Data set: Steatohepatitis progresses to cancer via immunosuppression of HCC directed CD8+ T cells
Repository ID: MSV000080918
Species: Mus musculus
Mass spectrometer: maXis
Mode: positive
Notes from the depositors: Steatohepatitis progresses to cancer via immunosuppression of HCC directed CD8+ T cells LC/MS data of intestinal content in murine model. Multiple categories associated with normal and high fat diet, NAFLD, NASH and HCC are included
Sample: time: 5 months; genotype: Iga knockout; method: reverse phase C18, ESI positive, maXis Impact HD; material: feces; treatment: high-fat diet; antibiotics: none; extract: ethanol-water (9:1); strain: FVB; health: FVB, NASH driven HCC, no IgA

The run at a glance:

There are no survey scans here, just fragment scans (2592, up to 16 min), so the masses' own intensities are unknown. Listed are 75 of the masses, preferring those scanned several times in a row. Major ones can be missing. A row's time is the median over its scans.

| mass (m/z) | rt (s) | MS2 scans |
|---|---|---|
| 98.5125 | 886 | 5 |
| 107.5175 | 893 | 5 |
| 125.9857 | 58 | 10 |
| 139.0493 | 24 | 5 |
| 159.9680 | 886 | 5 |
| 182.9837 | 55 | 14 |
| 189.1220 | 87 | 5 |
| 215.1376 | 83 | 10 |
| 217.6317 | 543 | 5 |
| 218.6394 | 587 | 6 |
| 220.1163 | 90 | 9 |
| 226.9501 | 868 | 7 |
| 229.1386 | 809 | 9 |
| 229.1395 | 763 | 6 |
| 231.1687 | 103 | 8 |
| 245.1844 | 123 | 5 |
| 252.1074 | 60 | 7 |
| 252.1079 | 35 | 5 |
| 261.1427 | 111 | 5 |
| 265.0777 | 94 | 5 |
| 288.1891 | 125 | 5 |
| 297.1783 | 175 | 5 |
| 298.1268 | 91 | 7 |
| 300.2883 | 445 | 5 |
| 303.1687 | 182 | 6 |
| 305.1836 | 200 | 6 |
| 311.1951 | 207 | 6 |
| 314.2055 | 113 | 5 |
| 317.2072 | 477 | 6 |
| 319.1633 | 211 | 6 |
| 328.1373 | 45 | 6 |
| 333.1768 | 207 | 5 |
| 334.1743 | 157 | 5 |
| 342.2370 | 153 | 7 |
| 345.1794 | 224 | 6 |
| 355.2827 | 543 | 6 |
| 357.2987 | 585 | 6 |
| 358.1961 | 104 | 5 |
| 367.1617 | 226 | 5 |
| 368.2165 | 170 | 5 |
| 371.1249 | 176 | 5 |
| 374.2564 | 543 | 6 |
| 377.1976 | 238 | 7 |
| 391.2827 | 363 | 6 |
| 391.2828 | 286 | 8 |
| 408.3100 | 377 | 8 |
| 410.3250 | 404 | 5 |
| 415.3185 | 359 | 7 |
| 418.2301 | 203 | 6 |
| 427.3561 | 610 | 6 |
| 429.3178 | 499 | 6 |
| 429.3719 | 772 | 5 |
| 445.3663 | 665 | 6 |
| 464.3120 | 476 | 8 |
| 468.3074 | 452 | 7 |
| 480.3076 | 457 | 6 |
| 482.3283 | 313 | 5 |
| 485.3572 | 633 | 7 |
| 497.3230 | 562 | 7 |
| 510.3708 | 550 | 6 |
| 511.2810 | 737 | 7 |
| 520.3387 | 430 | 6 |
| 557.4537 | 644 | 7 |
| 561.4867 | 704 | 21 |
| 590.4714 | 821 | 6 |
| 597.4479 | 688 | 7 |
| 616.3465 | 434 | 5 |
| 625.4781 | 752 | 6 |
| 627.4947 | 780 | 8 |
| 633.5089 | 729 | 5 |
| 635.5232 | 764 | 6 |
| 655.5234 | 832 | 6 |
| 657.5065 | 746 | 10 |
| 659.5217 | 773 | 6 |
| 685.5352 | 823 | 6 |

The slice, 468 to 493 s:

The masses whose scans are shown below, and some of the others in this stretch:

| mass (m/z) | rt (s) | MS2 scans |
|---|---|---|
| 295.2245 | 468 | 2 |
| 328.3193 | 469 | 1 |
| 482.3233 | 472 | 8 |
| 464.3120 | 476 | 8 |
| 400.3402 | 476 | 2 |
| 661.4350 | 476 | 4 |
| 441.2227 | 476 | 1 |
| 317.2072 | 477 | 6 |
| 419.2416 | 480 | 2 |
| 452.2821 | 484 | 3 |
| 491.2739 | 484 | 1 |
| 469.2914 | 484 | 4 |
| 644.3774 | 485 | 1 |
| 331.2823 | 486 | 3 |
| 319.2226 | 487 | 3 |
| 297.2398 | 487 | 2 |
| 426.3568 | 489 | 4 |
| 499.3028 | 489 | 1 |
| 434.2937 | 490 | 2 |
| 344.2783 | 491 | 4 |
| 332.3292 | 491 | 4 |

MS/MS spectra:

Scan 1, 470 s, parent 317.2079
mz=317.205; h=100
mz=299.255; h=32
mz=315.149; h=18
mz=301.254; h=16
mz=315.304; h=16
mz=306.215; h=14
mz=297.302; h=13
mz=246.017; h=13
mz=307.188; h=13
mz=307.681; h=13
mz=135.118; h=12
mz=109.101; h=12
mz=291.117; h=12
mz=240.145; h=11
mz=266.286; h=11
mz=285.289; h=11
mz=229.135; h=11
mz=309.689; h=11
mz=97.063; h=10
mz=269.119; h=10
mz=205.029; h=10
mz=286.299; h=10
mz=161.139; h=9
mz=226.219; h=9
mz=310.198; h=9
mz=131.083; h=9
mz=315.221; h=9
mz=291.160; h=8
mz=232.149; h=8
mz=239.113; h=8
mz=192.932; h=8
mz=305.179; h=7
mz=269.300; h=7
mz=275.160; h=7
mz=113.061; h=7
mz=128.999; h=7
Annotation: Mass differences fit C3H6 to 275.160. Fragments with one fitting formula: 161.139 C6H17N4O+, 109.101 C8H13+.

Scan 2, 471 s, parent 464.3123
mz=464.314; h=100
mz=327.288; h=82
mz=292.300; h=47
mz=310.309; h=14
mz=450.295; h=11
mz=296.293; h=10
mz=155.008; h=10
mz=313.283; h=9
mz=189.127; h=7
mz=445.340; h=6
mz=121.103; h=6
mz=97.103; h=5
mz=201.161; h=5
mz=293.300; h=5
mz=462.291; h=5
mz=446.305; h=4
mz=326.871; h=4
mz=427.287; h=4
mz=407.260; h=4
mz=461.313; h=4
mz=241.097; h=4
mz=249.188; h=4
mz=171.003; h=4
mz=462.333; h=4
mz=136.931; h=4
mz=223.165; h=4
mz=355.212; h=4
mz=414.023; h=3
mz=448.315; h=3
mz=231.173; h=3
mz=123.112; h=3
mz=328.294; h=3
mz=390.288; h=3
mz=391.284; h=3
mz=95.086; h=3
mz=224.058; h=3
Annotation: A weak lead: LPE O-18:2, C23H46NO6P, [M+H]+. A better scan would help confirm this. Confidence 0.53.
Assigned peaks: 464.314 = C23H47NO6P+ precursor; 450.295 = C22H45NO6P+ (CH2 lost); 446.305 = C23H45NO5P+ (H2O lost); 327.288 = C20H39O3+; 310.309 = C20H40NO+; 296.293 = C19H38NO+; 292.300 = C20H38N+; 241.097 = C12H18O3P+; 201.161 = C15H21+; 189.127 = C13H17O+; 155.008 = C3H8O5P+

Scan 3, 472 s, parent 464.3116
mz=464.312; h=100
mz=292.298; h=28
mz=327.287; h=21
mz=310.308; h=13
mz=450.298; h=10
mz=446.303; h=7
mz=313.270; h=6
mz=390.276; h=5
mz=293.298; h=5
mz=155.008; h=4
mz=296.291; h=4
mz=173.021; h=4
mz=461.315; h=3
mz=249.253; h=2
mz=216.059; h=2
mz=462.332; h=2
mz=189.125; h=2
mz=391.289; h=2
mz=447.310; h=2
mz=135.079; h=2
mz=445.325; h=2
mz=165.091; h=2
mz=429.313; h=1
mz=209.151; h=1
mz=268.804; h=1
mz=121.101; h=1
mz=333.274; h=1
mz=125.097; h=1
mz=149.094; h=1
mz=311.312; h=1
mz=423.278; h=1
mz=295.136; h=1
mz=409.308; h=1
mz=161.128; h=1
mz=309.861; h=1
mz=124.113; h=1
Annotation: Best ion formula, uncertain: C23H47NO6P+. Confidence 0.83. Likely class: Glycerophospholipids.
Assigned peaks: 464.312 = C23H47NO6P+ precursor; 450.298 = C22H45NO6P+ (CH2 lost); 446.303 = C23H45NO5P+ (H2O lost); 409.308 = C21H46O5P+ (C2HNO lost); 390.276 = C20H41NO4P+ (C3H6O2 lost); 333.274 = C22H37O2+; 327.287 = C20H39O3+; 313.270 = C19H37O3+; 310.308 = C20H40NO+; 296.291 = C19H38NO+; 292.298 = C20H38N+; 209.151 = C13H21O2+; 189.125 = C13H17O+; 165.091 = C10H13O2+; 155.008 = C3H8O5P+; 149.094 = C10H13O+; 135.079 = C9H11O+; 125.097 = C8H13O+; 124.113 = C8H14N+; 121.101 = C9H13+

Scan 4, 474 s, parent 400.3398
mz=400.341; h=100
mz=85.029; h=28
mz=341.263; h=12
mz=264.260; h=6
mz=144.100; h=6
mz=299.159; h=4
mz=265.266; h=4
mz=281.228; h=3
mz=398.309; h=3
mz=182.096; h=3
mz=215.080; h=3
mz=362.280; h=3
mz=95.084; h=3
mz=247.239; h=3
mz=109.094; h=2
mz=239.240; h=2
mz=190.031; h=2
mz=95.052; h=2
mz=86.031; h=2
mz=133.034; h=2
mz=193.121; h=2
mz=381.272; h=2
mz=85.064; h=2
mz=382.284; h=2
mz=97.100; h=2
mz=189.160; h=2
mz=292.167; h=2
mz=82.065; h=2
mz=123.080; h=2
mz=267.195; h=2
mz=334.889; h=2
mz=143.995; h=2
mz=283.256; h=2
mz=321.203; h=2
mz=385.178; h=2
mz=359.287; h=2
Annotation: acylcarnitine; CAR 16:0; C23H45NO4; [M+H]+. Branching and the place of the chain on the backbone are not determined.
Assigned peaks: 400.341 = C23H46NO4+ precursor; 193.121 = C12H17O2+; 144.100 = C7H14NO2+; 123.080 = C8H11O+; 97.100 = C7H13+; 95.084 = C7H11+; 85.064 = C5H9O+; 85.029 = C4H5O2+; 82.065 = C5H8N+

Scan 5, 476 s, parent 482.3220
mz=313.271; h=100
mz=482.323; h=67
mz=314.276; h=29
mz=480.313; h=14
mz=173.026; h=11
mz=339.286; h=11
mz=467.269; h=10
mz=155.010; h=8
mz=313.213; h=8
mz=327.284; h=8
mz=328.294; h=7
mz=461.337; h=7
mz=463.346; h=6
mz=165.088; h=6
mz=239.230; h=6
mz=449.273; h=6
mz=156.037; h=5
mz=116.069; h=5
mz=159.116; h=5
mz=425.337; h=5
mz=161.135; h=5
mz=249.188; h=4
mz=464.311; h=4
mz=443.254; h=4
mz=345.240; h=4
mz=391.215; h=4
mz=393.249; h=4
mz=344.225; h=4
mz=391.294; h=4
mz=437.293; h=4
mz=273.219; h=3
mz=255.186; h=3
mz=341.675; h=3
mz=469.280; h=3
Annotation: Tentative formulas, best first: C25H44N3O6+ 0.26. Fragments with one fitting formula: 116.069 C5H10NO2+.

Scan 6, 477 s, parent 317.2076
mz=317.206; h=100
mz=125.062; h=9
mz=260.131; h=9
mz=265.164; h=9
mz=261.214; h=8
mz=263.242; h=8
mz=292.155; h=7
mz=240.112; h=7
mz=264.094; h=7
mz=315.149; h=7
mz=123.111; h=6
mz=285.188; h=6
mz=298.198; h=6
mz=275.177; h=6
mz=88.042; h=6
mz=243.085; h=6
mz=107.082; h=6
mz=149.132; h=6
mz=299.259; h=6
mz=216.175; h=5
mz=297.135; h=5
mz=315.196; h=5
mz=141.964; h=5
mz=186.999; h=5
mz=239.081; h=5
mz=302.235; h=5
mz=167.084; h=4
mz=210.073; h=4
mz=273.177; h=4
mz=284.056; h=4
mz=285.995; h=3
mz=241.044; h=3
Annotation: The ion is C18H30NaO3+. This ion alone may not settle the call.

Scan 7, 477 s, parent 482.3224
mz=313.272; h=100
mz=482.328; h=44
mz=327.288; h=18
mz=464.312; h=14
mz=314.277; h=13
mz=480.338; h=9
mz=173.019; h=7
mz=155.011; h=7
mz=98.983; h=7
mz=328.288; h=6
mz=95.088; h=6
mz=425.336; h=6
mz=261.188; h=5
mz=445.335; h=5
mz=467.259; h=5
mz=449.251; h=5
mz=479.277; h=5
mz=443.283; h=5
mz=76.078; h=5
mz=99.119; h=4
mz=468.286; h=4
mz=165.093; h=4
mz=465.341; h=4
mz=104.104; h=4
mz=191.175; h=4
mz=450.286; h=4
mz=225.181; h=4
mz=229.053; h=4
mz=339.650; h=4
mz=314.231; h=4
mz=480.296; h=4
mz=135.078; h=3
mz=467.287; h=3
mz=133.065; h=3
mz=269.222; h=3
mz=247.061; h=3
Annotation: Tentative formulas, best first: C23H49NO7P+ 0.77. The first would be C23H48NO7P as [M+H]+. Assuming C23H49NO7P+: peaks explained: 464.312 C23H47NO6P+, 327.288 C20H39O3+, 313.272 C19H37O3+, 173.019 C3H10O6P+, 98.983 H4O4P+. Mass differences fit H2O to 464.312.

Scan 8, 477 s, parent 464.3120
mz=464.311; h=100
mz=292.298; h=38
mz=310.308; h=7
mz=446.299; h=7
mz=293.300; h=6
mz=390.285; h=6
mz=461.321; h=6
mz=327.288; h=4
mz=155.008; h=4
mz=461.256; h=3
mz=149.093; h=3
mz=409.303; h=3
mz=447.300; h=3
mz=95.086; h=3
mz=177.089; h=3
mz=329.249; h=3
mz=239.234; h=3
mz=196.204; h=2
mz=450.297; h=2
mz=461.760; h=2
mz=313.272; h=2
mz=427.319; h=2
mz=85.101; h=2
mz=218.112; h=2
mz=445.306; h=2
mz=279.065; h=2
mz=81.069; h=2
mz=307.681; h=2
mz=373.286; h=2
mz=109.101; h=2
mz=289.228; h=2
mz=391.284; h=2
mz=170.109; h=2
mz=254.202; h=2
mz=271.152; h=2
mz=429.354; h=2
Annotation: Best ion formula, uncertain: C23H47NO6P+. Confidence 0.59. Likely class: Glycerophospholipids.
Assigned peaks: 464.311 = C23H47NO6P+ precursor; 450.297 = C22H45NO6P+ (CH2 lost); 446.299 = C23H45NO5P+ (H2O lost); 409.303 = C21H46O5P+ (C2HNO lost); 373.286 = C21H42O3P+ (C2H5NO3 lost); 329.249 = C22H33O2+; 327.288 = C20H39O3+; 313.272 = C19H37O3+; 310.308 = C20H40NO+; 292.298 = C20H38N+; 239.234 = C16H31O+; 196.204 = C13H26N+; 177.089 = C11H13O2+; 109.101 = C8H13+; 95.086 = C7H11+; 85.101 = C6H13+; 81.069 = C6H9+

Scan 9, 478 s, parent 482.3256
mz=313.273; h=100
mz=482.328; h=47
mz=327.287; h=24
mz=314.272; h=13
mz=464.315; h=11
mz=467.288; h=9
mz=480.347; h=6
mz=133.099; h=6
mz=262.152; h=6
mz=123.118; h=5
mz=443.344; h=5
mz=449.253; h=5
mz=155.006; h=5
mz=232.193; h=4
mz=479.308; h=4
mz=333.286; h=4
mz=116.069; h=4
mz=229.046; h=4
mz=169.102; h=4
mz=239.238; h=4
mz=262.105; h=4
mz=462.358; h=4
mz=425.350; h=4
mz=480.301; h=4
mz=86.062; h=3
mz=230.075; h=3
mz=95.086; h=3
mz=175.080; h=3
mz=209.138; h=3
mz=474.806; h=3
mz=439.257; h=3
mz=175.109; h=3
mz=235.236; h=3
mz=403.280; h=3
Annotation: Best ion formula, uncertain: C23H49NO7P+. This ion alone may not settle the call. Confidence 0.77.
Assigned peaks: 482.328 = C23H49NO7P+ precursor; 464.315 = C23H47NO6P+ (H2O lost); 327.287 = C20H39O3+; 313.273 = C19H37O3+; 133.099 = C10H13+

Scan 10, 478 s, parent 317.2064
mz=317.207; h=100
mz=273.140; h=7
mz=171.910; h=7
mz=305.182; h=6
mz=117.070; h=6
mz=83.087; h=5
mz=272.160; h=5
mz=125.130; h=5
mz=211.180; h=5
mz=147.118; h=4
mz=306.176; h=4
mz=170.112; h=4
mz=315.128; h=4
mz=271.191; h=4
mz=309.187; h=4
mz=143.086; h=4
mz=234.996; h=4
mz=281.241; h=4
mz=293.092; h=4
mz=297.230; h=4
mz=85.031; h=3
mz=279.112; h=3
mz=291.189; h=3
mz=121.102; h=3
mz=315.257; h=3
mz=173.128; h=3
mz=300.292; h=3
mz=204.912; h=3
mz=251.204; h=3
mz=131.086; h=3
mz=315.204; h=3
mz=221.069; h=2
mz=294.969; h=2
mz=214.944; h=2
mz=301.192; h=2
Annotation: The ion is C18H30NaO3+. This ion alone may not settle the call.

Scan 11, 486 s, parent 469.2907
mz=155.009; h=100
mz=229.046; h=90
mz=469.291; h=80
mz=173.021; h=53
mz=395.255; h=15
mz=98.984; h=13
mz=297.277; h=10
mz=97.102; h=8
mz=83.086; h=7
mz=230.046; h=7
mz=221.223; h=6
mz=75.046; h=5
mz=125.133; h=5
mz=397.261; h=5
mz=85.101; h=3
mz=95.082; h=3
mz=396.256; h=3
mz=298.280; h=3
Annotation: [M+H]+ of LPG O-16:1, C22H45O8P. Confidence 0.92.
Assigned peaks: 469.291 = C22H46O8P+ precursor; 395.255 = C19H40O6P+ (C3H6O2 lost); 297.277 = C19H37O2+; 221.223 = C16H29+; 155.009 = C3H8O5P+; 125.133 = C9H17+; 98.984 = H4O4P+; 97.102 = C7H13+; 83.086 = C6H11+

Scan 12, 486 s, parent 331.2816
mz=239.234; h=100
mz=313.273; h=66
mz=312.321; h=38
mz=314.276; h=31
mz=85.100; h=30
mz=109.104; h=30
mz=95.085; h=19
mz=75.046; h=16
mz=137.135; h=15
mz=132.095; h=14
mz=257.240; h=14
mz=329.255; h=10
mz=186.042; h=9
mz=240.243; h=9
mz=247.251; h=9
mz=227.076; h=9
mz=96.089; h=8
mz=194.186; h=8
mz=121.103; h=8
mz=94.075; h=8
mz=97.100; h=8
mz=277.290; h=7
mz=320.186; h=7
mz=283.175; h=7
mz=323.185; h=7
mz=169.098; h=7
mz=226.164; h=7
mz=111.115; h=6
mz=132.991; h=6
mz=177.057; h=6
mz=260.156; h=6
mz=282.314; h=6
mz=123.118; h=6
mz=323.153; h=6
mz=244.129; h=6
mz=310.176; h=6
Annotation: A weak lead: MG 16:0, C19H38O4, [M+H]+. Confidence 0.58.
Assigned peaks: 313.273 = C19H37O3+ (H2O lost); 239.234 = C16H31O+ (C3H8O3 lost); 123.118 = C9H15+; 111.115 = C8H15+; 97.100 = C7H13+; 95.085 = C7H11+; 85.100 = C6H13+

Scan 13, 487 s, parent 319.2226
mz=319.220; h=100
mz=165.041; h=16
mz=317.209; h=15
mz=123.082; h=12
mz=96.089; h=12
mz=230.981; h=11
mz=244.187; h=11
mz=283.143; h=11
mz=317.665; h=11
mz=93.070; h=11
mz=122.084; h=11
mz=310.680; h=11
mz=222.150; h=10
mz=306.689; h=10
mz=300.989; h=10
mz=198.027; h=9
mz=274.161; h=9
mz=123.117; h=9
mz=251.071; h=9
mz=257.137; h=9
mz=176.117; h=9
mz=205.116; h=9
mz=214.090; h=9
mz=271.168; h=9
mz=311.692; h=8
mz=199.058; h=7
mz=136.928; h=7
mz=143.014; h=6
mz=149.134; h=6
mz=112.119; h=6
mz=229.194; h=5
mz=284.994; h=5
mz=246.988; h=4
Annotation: The ion is C18H32NaO3+. This ion alone may not settle the call.

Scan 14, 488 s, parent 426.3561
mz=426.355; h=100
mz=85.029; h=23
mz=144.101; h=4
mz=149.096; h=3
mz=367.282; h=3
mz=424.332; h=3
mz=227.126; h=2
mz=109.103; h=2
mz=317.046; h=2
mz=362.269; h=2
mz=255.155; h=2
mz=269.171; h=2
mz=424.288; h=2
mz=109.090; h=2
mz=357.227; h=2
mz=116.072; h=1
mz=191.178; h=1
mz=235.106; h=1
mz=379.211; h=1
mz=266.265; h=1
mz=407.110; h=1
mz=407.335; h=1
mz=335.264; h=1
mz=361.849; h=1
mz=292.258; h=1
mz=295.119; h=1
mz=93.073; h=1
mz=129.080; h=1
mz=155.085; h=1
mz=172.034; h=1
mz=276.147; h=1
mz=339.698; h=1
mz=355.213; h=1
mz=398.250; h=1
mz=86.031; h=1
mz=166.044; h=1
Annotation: [M+H]+ of CAR 18:1, C25H47NO4 (rule-based lipid annotation). Double-bond position and branching are not determined.
Assigned peaks: 426.355 = C25H48NO4+ precursor; 367.282 = C22H39O4+ (C3H9N lost); 269.171 = C15H25O4+; 255.155 = C14H23O4+; 227.126 = C12H19O4+; 191.178 = C14H23+; 155.085 = C12H11+; 149.096 = C10H13O+; 144.101 = C7H14NO2+; 85.029 = C4H5O2+

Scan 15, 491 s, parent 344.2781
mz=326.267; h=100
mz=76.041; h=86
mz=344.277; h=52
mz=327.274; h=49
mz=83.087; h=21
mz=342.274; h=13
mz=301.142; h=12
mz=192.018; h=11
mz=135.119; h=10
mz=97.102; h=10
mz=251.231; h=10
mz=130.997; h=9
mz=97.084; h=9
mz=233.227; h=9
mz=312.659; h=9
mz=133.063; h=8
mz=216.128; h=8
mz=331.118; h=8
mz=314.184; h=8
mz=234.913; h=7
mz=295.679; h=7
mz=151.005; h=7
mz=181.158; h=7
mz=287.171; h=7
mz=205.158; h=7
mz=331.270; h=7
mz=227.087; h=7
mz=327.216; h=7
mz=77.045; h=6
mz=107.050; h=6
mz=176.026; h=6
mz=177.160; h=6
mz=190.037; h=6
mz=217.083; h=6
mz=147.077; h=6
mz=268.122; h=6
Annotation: The ion is C19H38NO4+. Confidence 0.97. Likely class: Carboxylic acids and derivatives.
Assigned peaks: 326.267 = C19H36NO3+ (H2O lost); 233.227 = C17H29+; 181.158 = C12H21O+; 133.063 = C9H9O+; 107.050 = C7H7O+; 97.102 = C7H13+; 76.041 = C2H6NO2+

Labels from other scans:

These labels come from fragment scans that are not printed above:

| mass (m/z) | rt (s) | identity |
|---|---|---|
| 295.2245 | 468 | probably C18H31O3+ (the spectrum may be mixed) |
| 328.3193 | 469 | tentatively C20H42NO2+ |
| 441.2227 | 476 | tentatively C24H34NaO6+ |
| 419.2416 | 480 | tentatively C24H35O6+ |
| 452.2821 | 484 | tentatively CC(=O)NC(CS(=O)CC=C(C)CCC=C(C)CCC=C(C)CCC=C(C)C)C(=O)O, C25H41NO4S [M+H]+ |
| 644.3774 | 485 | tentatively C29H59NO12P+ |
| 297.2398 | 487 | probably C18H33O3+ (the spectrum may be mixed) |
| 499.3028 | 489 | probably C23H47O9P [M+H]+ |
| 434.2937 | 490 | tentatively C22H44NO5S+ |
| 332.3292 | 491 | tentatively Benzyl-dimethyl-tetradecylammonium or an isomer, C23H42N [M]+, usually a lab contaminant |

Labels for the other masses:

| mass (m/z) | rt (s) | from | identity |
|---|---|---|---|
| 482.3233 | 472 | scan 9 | tentatively C23H49NO7P+ |
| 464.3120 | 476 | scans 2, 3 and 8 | tentatively LPE O-18:2, C23H46NO6P [M+H]+ |
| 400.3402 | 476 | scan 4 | CAR 16:0, C23H45NO4 [M+H]+ |
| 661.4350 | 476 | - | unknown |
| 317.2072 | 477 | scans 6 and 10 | probably C18H30NaO3+ |
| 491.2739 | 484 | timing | probably [M+Na]+ of the molecule that gives 469.2914 (LPG O-16:1) |
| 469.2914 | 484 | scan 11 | LPG O-16:1, C22H45O8P [M+H]+ |
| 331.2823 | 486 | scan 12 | tentatively MG 16:0, C19H38O4 [M+H]+ |
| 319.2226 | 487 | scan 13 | probably C18H32NaO3+ |
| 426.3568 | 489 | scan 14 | CAR 18:1, C25H47NO4 [M+H]+ |
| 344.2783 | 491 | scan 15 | C19H38NO4+ |

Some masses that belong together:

- At 484 s, 2 masses probably come from one molecule, LPG O-16:1 (C22H45O8P): 469.2914 [M+H]+ and 491.2739 [M+Na]+.